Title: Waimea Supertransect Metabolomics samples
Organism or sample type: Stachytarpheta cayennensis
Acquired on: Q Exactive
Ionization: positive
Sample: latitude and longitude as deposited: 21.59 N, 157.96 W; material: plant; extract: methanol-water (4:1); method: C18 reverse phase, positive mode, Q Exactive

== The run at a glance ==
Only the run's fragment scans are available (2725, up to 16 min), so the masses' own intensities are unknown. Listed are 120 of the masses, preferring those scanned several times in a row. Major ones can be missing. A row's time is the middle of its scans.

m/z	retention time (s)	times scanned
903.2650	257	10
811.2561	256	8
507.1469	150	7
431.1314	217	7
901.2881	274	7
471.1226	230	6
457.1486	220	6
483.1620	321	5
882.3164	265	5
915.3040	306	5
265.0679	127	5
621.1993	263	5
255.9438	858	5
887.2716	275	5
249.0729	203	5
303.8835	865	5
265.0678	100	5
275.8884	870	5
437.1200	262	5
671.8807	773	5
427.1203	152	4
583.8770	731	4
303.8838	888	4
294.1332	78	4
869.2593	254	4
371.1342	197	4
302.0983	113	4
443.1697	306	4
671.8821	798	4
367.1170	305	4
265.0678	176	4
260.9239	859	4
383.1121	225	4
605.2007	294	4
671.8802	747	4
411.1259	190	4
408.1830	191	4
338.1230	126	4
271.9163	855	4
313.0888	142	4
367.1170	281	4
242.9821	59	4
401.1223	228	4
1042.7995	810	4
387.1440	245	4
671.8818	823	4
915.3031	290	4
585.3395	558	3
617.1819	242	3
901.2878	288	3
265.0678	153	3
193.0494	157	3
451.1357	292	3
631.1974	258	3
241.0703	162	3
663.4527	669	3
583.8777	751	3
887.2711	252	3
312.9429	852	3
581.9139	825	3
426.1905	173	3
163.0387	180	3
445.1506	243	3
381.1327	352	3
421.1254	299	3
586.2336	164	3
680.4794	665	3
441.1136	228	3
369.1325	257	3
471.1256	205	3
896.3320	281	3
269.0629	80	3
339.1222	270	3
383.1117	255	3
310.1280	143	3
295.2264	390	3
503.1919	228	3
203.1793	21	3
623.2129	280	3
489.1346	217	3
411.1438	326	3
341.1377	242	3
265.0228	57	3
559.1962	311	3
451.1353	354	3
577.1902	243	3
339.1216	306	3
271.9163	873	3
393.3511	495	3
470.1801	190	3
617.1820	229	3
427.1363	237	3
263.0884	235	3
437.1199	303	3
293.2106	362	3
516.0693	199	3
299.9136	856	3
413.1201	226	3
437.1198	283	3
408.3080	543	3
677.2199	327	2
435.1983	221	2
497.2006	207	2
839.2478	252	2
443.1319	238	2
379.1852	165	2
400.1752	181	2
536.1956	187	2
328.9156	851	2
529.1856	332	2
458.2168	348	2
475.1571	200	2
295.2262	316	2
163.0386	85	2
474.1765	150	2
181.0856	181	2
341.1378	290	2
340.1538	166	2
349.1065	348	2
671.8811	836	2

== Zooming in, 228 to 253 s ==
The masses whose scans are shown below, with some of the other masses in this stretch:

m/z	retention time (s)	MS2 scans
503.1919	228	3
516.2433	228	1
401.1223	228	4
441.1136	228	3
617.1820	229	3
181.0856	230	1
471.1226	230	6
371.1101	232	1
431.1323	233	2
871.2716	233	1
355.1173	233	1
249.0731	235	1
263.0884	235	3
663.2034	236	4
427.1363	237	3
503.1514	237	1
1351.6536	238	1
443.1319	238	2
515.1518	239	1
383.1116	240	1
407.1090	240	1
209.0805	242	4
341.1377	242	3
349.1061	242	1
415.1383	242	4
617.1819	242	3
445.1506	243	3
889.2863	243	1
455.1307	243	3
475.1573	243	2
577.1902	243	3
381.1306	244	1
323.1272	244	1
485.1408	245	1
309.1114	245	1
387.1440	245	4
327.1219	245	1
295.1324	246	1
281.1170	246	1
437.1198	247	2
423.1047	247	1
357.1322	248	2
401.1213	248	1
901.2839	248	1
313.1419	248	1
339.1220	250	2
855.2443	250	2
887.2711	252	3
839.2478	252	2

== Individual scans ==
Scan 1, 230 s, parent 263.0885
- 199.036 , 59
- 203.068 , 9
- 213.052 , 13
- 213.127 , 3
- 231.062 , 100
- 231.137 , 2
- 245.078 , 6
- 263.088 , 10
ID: Likely formula C12H16O5 ([M+Na]+, ion C12H16NaO5+). This scan alone may not settle the call. (p = 0.90).
Peak assignments:
- 203.068 = C10H12NaO3+ (loss of C2H4O2)
- 231.062 = C11H12NaO4+ (loss of CH4O)
- 245.078 = C12H14NaO4+ (loss of H2O)
- 263.088 = precursor

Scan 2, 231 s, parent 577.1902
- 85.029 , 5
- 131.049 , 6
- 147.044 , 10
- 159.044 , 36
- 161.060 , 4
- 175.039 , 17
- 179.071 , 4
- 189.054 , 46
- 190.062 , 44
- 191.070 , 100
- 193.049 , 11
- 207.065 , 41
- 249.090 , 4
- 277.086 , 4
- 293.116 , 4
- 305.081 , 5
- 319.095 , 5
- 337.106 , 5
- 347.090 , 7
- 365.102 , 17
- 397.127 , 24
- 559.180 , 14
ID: Ion formula probably C28H33O13+. (p = 0.76).
Peak assignments:
- 85.029 = C4H5O2+
- 131.049 = C9H7O+
- 147.044 = C9H7O2+
- 159.044 = C10H7O2+
- 161.060 = C10H9O2+
- 175.039 = C10H7O3+
- 179.071 = C10H11O3+
- 189.054 = C11H9O3+
- 190.062 = C11H10O3+•
- 191.070 = C11H11O3+
- 193.049 = C10H9O4+
- 207.065 = C11H11O4+
- 277.086 = C18H13O3+
- 305.081 = C19H13O4+
- 365.102 = C21H17O6+
- 559.180 = C28H31O12+ (loss of H2O)

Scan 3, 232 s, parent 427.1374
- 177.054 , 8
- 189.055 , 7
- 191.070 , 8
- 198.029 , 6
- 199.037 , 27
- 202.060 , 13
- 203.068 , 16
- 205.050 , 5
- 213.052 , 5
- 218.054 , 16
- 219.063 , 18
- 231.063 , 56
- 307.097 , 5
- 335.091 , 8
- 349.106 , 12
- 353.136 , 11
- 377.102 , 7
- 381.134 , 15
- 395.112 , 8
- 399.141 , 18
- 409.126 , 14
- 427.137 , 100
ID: Likely calcium adduct ion: CaC18H26N3O5Na+. (p = 0.67)

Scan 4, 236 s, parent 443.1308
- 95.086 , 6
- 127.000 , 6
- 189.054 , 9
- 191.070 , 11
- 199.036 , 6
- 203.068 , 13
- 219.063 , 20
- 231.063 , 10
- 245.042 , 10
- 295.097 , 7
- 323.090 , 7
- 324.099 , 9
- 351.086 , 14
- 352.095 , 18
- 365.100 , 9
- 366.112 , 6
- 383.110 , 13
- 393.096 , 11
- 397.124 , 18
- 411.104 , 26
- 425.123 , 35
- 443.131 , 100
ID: Likely formula C21H24O9 ([M+Na]+, ion C21H24NaO9+). (p = 0.78).
Peak assignments:
- 95.086 = C7H11+
- 127.000 = C3H4NaO4+
- 189.054 = C11H9O3+
- 191.070 = C11H11O3+
- 199.036 = C10H8NaO3+
- 203.068 = C10H12NaO3+
- 219.063 = C10H12NaO4+
- 231.063 = C11H12NaO4+
- 245.042 = C11H10NaO5+
- 295.097 = C18H15O4+
- 323.090 = C17H16NaO5+
- 324.099 = C19H16O5+•
- 351.086 = C20H15O6+
- 352.095 = C20H16O6+•
- 365.100 = C19H18NaO6+ (loss of C2H6O3)
- 383.110 = C19H20NaO7+ (loss of C2H4O2)
- 411.104 = C20H20NaO8+ (loss of CH4O)
- 443.131 = precursor

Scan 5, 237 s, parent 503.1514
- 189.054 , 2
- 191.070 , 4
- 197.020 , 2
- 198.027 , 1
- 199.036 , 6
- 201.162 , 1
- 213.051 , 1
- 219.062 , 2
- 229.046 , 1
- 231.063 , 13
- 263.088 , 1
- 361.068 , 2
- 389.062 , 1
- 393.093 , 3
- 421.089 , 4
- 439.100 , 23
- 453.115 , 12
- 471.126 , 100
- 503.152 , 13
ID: Ion formula probably C23H28NaO11+. (p = 0.59).
Peak assignments:
- 199.036 = C10H8NaO3+
- 231.063 = C11H12NaO4+
- 471.126 = C22H24NaO10+ (loss of CH4O)
- 503.152 = precursor

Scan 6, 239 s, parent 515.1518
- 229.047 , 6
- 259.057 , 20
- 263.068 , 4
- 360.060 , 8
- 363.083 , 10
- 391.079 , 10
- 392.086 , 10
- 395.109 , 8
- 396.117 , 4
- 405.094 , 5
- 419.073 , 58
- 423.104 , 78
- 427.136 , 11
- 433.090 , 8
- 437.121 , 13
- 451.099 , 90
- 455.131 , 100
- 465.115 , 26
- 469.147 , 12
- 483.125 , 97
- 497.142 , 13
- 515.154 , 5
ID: Ion formula probably C24H28NaO11+. Another ion of the same compound would help confirm this.

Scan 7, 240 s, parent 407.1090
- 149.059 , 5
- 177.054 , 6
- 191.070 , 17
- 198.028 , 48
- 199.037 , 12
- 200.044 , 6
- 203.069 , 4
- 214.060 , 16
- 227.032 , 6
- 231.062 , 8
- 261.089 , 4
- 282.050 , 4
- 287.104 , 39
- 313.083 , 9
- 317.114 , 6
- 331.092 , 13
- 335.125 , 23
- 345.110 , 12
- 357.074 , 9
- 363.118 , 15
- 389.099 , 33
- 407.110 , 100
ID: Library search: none. No formula scored well. Neutral losses: H2O to 389.099.

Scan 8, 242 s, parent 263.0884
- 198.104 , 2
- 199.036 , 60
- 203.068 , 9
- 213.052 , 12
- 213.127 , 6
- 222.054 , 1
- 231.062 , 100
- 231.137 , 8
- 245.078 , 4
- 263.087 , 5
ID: Likely formula C12H16O5 ([M+Na]+, ion C12H16NaO5+). This scan alone may not settle the call. (p = 0.80).
Peak assignments:
- 203.068 = C10H12NaO3+ (loss of C2H4O2)
- 231.062 = C11H12NaO4+ (loss of CH4O)
- 263.087 = precursor

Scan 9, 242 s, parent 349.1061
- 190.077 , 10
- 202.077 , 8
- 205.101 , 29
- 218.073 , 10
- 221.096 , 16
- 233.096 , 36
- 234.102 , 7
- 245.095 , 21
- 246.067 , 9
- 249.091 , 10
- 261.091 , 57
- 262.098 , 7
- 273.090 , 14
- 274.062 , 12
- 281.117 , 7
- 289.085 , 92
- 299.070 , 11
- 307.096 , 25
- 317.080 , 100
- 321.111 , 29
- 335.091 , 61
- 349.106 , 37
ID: The ion is C21H17O5+. (p = 0.99).
Peak assignments:
- 205.101 = C16H13+
- 221.096 = C16H13O+
- 233.096 = C17H13O+
- 249.091 = C17H13O2+
- 261.091 = C18H13O2+ (loss of C3H4O3)
- 289.085 = C19H13O3+ (loss of C2H4O2)
- 299.070 = C20H11O3+
- 307.096 = C19H15O4+ (loss of C2H2O)
- 317.080 = C20H13O4+ (loss of CH4O)
- 335.091 = C20H15O5+ (loss of CH2)
- 349.106 = precursor

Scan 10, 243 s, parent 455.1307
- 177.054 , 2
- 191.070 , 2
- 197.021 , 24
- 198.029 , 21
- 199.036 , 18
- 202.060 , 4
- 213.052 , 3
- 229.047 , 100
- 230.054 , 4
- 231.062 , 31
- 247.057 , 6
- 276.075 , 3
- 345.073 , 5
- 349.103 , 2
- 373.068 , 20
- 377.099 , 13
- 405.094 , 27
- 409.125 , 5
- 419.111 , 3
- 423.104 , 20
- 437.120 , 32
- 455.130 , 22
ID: Ion formula probably C22H24NaO9+. (p = 0.66).
Peak assignments:
- 197.021 = C10H6NaO3+
- 198.029 = C10H7NaO3+•
- 199.036 = C10H8NaO3+
- 229.047 = C11H10NaO4+
- 231.062 = C11H12NaO4+
- 377.099 = C20H18NaO6+ (loss of C2H6O3)
- 437.120 = C22H22NaO8+ (loss of H2O)
- 455.130 = precursor

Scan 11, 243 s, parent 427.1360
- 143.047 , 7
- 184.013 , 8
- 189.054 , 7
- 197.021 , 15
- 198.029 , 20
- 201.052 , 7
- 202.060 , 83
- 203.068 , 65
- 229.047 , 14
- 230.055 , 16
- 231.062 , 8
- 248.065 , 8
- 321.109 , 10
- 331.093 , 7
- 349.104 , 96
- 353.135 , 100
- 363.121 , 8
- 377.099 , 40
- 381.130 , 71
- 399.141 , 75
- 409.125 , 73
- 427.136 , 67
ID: Likely calcium adduct ion: CaC15H28N2O8Na+. (p = 0.54)

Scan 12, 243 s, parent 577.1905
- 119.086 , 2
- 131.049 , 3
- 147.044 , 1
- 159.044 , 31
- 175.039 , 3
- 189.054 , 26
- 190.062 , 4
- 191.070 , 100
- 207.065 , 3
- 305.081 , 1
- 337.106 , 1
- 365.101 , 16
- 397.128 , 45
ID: Ion formula probably C28H33O13+. (p = 0.76).
Peak assignments:
- 159.044 = C10H7O2+
- 189.054 = C11H9O3+
- 191.070 = C11H11O3+
- 365.101 = C21H17O6+
- 397.128 = C22H21O7+

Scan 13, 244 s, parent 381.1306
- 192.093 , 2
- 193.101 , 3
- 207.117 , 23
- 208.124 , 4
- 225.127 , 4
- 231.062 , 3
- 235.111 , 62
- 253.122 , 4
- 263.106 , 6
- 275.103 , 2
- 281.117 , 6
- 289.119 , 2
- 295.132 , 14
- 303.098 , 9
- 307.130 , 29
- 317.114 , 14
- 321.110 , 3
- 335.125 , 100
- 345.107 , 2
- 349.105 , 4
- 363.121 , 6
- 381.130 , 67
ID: Ion formula probably C20H22NaO6+. (p = 0.69).
Peak assignments:
- 207.117 = C16H15+
- 235.111 = C17H15O+
- 253.122 = C17H17O2+
- 263.106 = C18H15O2+
- 281.117 = C18H17O3+
- 295.132 = C19H19O3+ (loss of CH3NaO3)
- 335.125 = C19H20NaO4+ (loss of CH2O2)
- 363.121 = C20H20NaO5+ (loss of H2O)
- 381.130 = precursor

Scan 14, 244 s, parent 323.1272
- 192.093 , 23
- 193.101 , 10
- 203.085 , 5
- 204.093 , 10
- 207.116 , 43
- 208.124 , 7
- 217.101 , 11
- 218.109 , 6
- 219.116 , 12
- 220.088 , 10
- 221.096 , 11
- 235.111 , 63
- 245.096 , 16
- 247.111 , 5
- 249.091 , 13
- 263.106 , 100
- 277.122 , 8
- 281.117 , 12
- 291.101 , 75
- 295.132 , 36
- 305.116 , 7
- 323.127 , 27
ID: The ion is C20H19O4+. (p = 0.99).
Peak assignments:
- 192.093 = C15H12+•
- 193.101 = C15H13+
- 203.085 = C16H11+
- 207.116 = C16H15+
- 217.101 = C17H13+
- 219.116 = C17H15+
- 220.088 = C16H12O+•
- 221.096 = C16H13O+
- 235.111 = C17H15O+ (loss of C3H4O3)
- 245.096 = C18H13O+ (loss of C2H6O3)
- 247.111 = C18H15O+ (loss of C2H4O3)
- 249.091 = C17H13O2+ (loss of C3H6O2)
- 263.106 = C18H15O2+ (loss of C2H4O2)
- 281.117 = C18H17O3+ (loss of C2H2O)
- 291.101 = C19H15O3+ (loss of CH4O)
- 295.132 = C19H19O3+ (loss of CO)
- 323.127 = precursor

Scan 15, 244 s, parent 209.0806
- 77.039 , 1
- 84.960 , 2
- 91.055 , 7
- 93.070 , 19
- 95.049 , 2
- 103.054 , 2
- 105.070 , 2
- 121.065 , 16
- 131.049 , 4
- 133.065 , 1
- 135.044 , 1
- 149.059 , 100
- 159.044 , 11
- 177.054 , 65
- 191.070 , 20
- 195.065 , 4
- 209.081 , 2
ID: The ion is C11H13O4+. (p = 1.00).
Peak assignments:
- 91.055 = C7H7+
- 93.070 = C7H9+
- 121.065 = C8H9O+ (loss of C3H4O3)
- 149.059 = C9H9O2+ (loss of C2H4O2)
- 159.044 = C10H7O2+
- 177.054 = C10H9O3+ (loss of CH4O)
- 191.070 = C11H11O3+ (loss of H2O)
- 195.065 = C10H11O4+ (loss of CH2)
- 209.081 = precursor

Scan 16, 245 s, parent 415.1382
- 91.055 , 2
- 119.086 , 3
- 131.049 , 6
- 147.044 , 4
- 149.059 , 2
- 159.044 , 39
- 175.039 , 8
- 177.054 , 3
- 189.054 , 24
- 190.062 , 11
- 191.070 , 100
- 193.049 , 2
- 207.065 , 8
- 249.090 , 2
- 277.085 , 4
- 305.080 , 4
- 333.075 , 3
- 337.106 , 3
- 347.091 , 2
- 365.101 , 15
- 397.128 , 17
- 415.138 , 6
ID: The ion is C22H23O8+. (p = 1.00).
Peak assignments:
- 131.049 = C9H7O+
- 147.044 = C9H7O2+
- 159.044 = C10H7O2+
- 175.039 = C10H7O3+
- 189.054 = C11H9O3+
- 190.062 = C11H10O3+•
- 191.070 = C11H11O3+
- 207.065 = C11H11O4+
- 365.101 = C21H17O6+
- 397.128 = C22H21O7+ (loss of H2O)
- 415.138 = precursor

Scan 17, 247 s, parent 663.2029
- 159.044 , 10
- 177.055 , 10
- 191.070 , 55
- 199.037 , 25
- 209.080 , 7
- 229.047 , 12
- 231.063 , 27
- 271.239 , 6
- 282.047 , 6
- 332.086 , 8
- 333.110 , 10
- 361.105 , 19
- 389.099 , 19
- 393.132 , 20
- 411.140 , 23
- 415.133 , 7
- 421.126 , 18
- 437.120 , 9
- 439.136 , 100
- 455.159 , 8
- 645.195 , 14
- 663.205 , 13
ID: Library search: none. Ranked ion formulas (unconfirmed): C22H41N4O15P2+ 0.12. Neutral losses: H2O to 645.195.

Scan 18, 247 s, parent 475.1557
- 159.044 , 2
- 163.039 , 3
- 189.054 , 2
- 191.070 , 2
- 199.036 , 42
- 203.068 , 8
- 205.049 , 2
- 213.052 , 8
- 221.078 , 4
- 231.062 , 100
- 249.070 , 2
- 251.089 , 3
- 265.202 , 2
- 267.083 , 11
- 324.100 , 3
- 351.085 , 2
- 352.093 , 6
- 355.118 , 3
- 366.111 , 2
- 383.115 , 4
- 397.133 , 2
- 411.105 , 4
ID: The ion is C22H28NaO10+. (p = 0.98).
Peak assignments:
- 199.036 = C10H8NaO3+
- 203.068 = C10H12NaO3+
- 213.052 = C11H10NaO3+
- 221.078 = C10H14NaO4+
- 231.062 = C11H12NaO4+

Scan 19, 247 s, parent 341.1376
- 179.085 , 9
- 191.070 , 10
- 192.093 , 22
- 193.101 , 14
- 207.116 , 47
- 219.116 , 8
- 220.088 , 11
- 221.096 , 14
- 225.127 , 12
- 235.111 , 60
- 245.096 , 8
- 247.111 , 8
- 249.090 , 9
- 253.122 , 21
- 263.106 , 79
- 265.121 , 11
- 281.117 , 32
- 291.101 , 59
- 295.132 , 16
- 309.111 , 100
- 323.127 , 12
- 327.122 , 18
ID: Likely formula C20H20O5 ([M+H]+, ion C20H21O5+). (p = 0.76).
Peak assignments:
- 179.085 = C14H11+
- 191.070 = C11H11O3+
- 192.093 = C15H12+•
- 193.101 = C15H13+
- 207.116 = C16H15+
- 219.116 = C17H15+
- 220.088 = C16H12O+•
- 221.096 = C16H13O+
- 225.127 = C16H17O+
- 235.111 = C17H15O+
- 245.096 = C18H13O+
- 247.111 = C18H15O+ (loss of C2H6O4)
- 249.090 = C17H13O2+ (loss of C3H8O3)
- 253.122 = C17H17O2+ (loss of C3H4O3)
- 263.106 = C18H15O2+ (loss of C2H6O3)
- 281.117 = C18H17O3+ (loss of C2H4O2)
- 295.132 = C19H19O3+ (loss of CH2O2)

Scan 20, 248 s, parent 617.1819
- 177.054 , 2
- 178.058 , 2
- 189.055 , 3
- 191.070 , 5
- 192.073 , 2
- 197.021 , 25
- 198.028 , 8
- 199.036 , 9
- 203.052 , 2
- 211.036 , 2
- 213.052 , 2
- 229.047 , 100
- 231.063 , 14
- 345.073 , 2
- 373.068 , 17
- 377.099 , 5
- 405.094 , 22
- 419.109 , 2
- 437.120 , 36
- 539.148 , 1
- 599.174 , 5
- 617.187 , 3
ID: Likely formula C28H34O14 ([M+Na]+, ion C28H34NaO14+). (p = 0.82).
Peak assignments:
- 191.070 = C11H11O3+
- 197.021 = C10H6NaO3+
- 199.036 = C10H8NaO3+
- 229.047 = C11H10NaO4+
- 231.063 = C11H12NaO4+
- 377.099 = C20H18NaO6+
- 405.094 = C21H18NaO7+
- 437.120 = C22H22NaO8+
- 599.174 = C28H32NaO13+ (loss of H2O)
- 617.187 = precursor

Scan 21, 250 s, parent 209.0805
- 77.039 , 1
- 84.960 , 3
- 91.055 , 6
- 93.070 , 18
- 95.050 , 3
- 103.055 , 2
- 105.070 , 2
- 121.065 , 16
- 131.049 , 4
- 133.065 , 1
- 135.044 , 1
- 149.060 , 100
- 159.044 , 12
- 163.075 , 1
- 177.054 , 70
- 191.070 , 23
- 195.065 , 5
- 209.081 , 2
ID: The ion is C11H13O4+. (p = 1.00).
Peak assignments:
- 91.055 = C7H7+
- 93.070 = C7H9+
- 121.065 = C8H9O+ (loss of C3H4O3)
- 149.060 = C9H9O2+ (loss of C2H4O2)
- 159.044 = C10H7O2+
- 177.054 = C10H9O3+ (loss of CH4O)
- 191.070 = C11H11O3+ (loss of H2O)
- 195.065 = C10H11O4+ (loss of CH2)
- 209.081 = precursor

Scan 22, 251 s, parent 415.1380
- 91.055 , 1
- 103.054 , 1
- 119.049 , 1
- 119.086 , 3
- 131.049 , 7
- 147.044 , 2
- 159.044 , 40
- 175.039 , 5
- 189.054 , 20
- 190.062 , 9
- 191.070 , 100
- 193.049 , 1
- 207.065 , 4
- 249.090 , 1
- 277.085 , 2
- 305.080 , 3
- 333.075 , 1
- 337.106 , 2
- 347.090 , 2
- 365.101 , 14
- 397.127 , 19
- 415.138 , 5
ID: The ion is C22H23O8+. (p = 1.00).
Peak assignments:
- 131.049 = C9H7O+
- 159.044 = C10H7O2+
- 175.039 = C10H7O3+
- 189.054 = C11H9O3+
- 191.070 = C11H11O3+
- 207.065 = C11H11O4+
- 397.127 = C22H21O7+ (loss of H2O)
- 415.138 = precursor

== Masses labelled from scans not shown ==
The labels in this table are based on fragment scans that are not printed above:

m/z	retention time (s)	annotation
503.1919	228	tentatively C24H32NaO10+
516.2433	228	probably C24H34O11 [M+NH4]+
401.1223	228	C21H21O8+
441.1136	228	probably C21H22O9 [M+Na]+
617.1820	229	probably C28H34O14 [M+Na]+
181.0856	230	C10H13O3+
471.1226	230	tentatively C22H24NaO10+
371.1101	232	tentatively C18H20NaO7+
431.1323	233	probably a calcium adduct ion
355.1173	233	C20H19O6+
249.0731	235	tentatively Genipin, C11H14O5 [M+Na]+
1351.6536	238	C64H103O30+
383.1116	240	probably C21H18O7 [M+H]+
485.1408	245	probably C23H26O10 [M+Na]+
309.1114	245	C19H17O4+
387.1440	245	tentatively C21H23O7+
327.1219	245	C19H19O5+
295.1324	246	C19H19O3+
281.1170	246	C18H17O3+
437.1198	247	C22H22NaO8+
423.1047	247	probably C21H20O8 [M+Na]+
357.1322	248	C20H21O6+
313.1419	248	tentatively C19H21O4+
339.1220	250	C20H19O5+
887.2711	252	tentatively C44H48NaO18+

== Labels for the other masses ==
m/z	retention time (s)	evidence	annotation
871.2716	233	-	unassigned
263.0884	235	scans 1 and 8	probably C12H16O5 [M+Na]+
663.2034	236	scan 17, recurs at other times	unassigned (perhaps background, or a peak's tail)
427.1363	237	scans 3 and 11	probably a calcium adduct ion
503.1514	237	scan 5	tentatively C23H28NaO11+
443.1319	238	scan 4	probably C21H24O9 [M+Na]+
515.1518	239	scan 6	tentatively C24H28NaO11+
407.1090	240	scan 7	unassigned
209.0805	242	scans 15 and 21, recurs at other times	C11H13O4+ (perhaps background, or a peak's tail)
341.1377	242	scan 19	probably C20H20O5 [M+H]+
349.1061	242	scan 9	C21H17O5+
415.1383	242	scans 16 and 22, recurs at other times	C22H23O8+ (perhaps background, or a peak's tail)
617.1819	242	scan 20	probably C28H34O14 [M+Na]+
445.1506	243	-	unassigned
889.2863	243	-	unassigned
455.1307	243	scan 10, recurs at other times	tentatively C22H24NaO9+ (perhaps background, or a peak's tail)
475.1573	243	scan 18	C22H28NaO10+
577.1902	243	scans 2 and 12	tentatively C28H33O13+
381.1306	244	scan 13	tentatively C20H22NaO6+
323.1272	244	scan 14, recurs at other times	C20H19O4+ (perhaps background, or a peak's tail)
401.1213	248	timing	probably [M+H]+ of the molecule that gives 423.1047 (C21H20O8)
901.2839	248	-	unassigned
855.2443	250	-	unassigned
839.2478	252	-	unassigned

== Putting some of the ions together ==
- At 247 s, 2 masses probably come from one molecule, C21H20O8: 423.1047 [M+Na]+ and 401.1213 [M+H]+.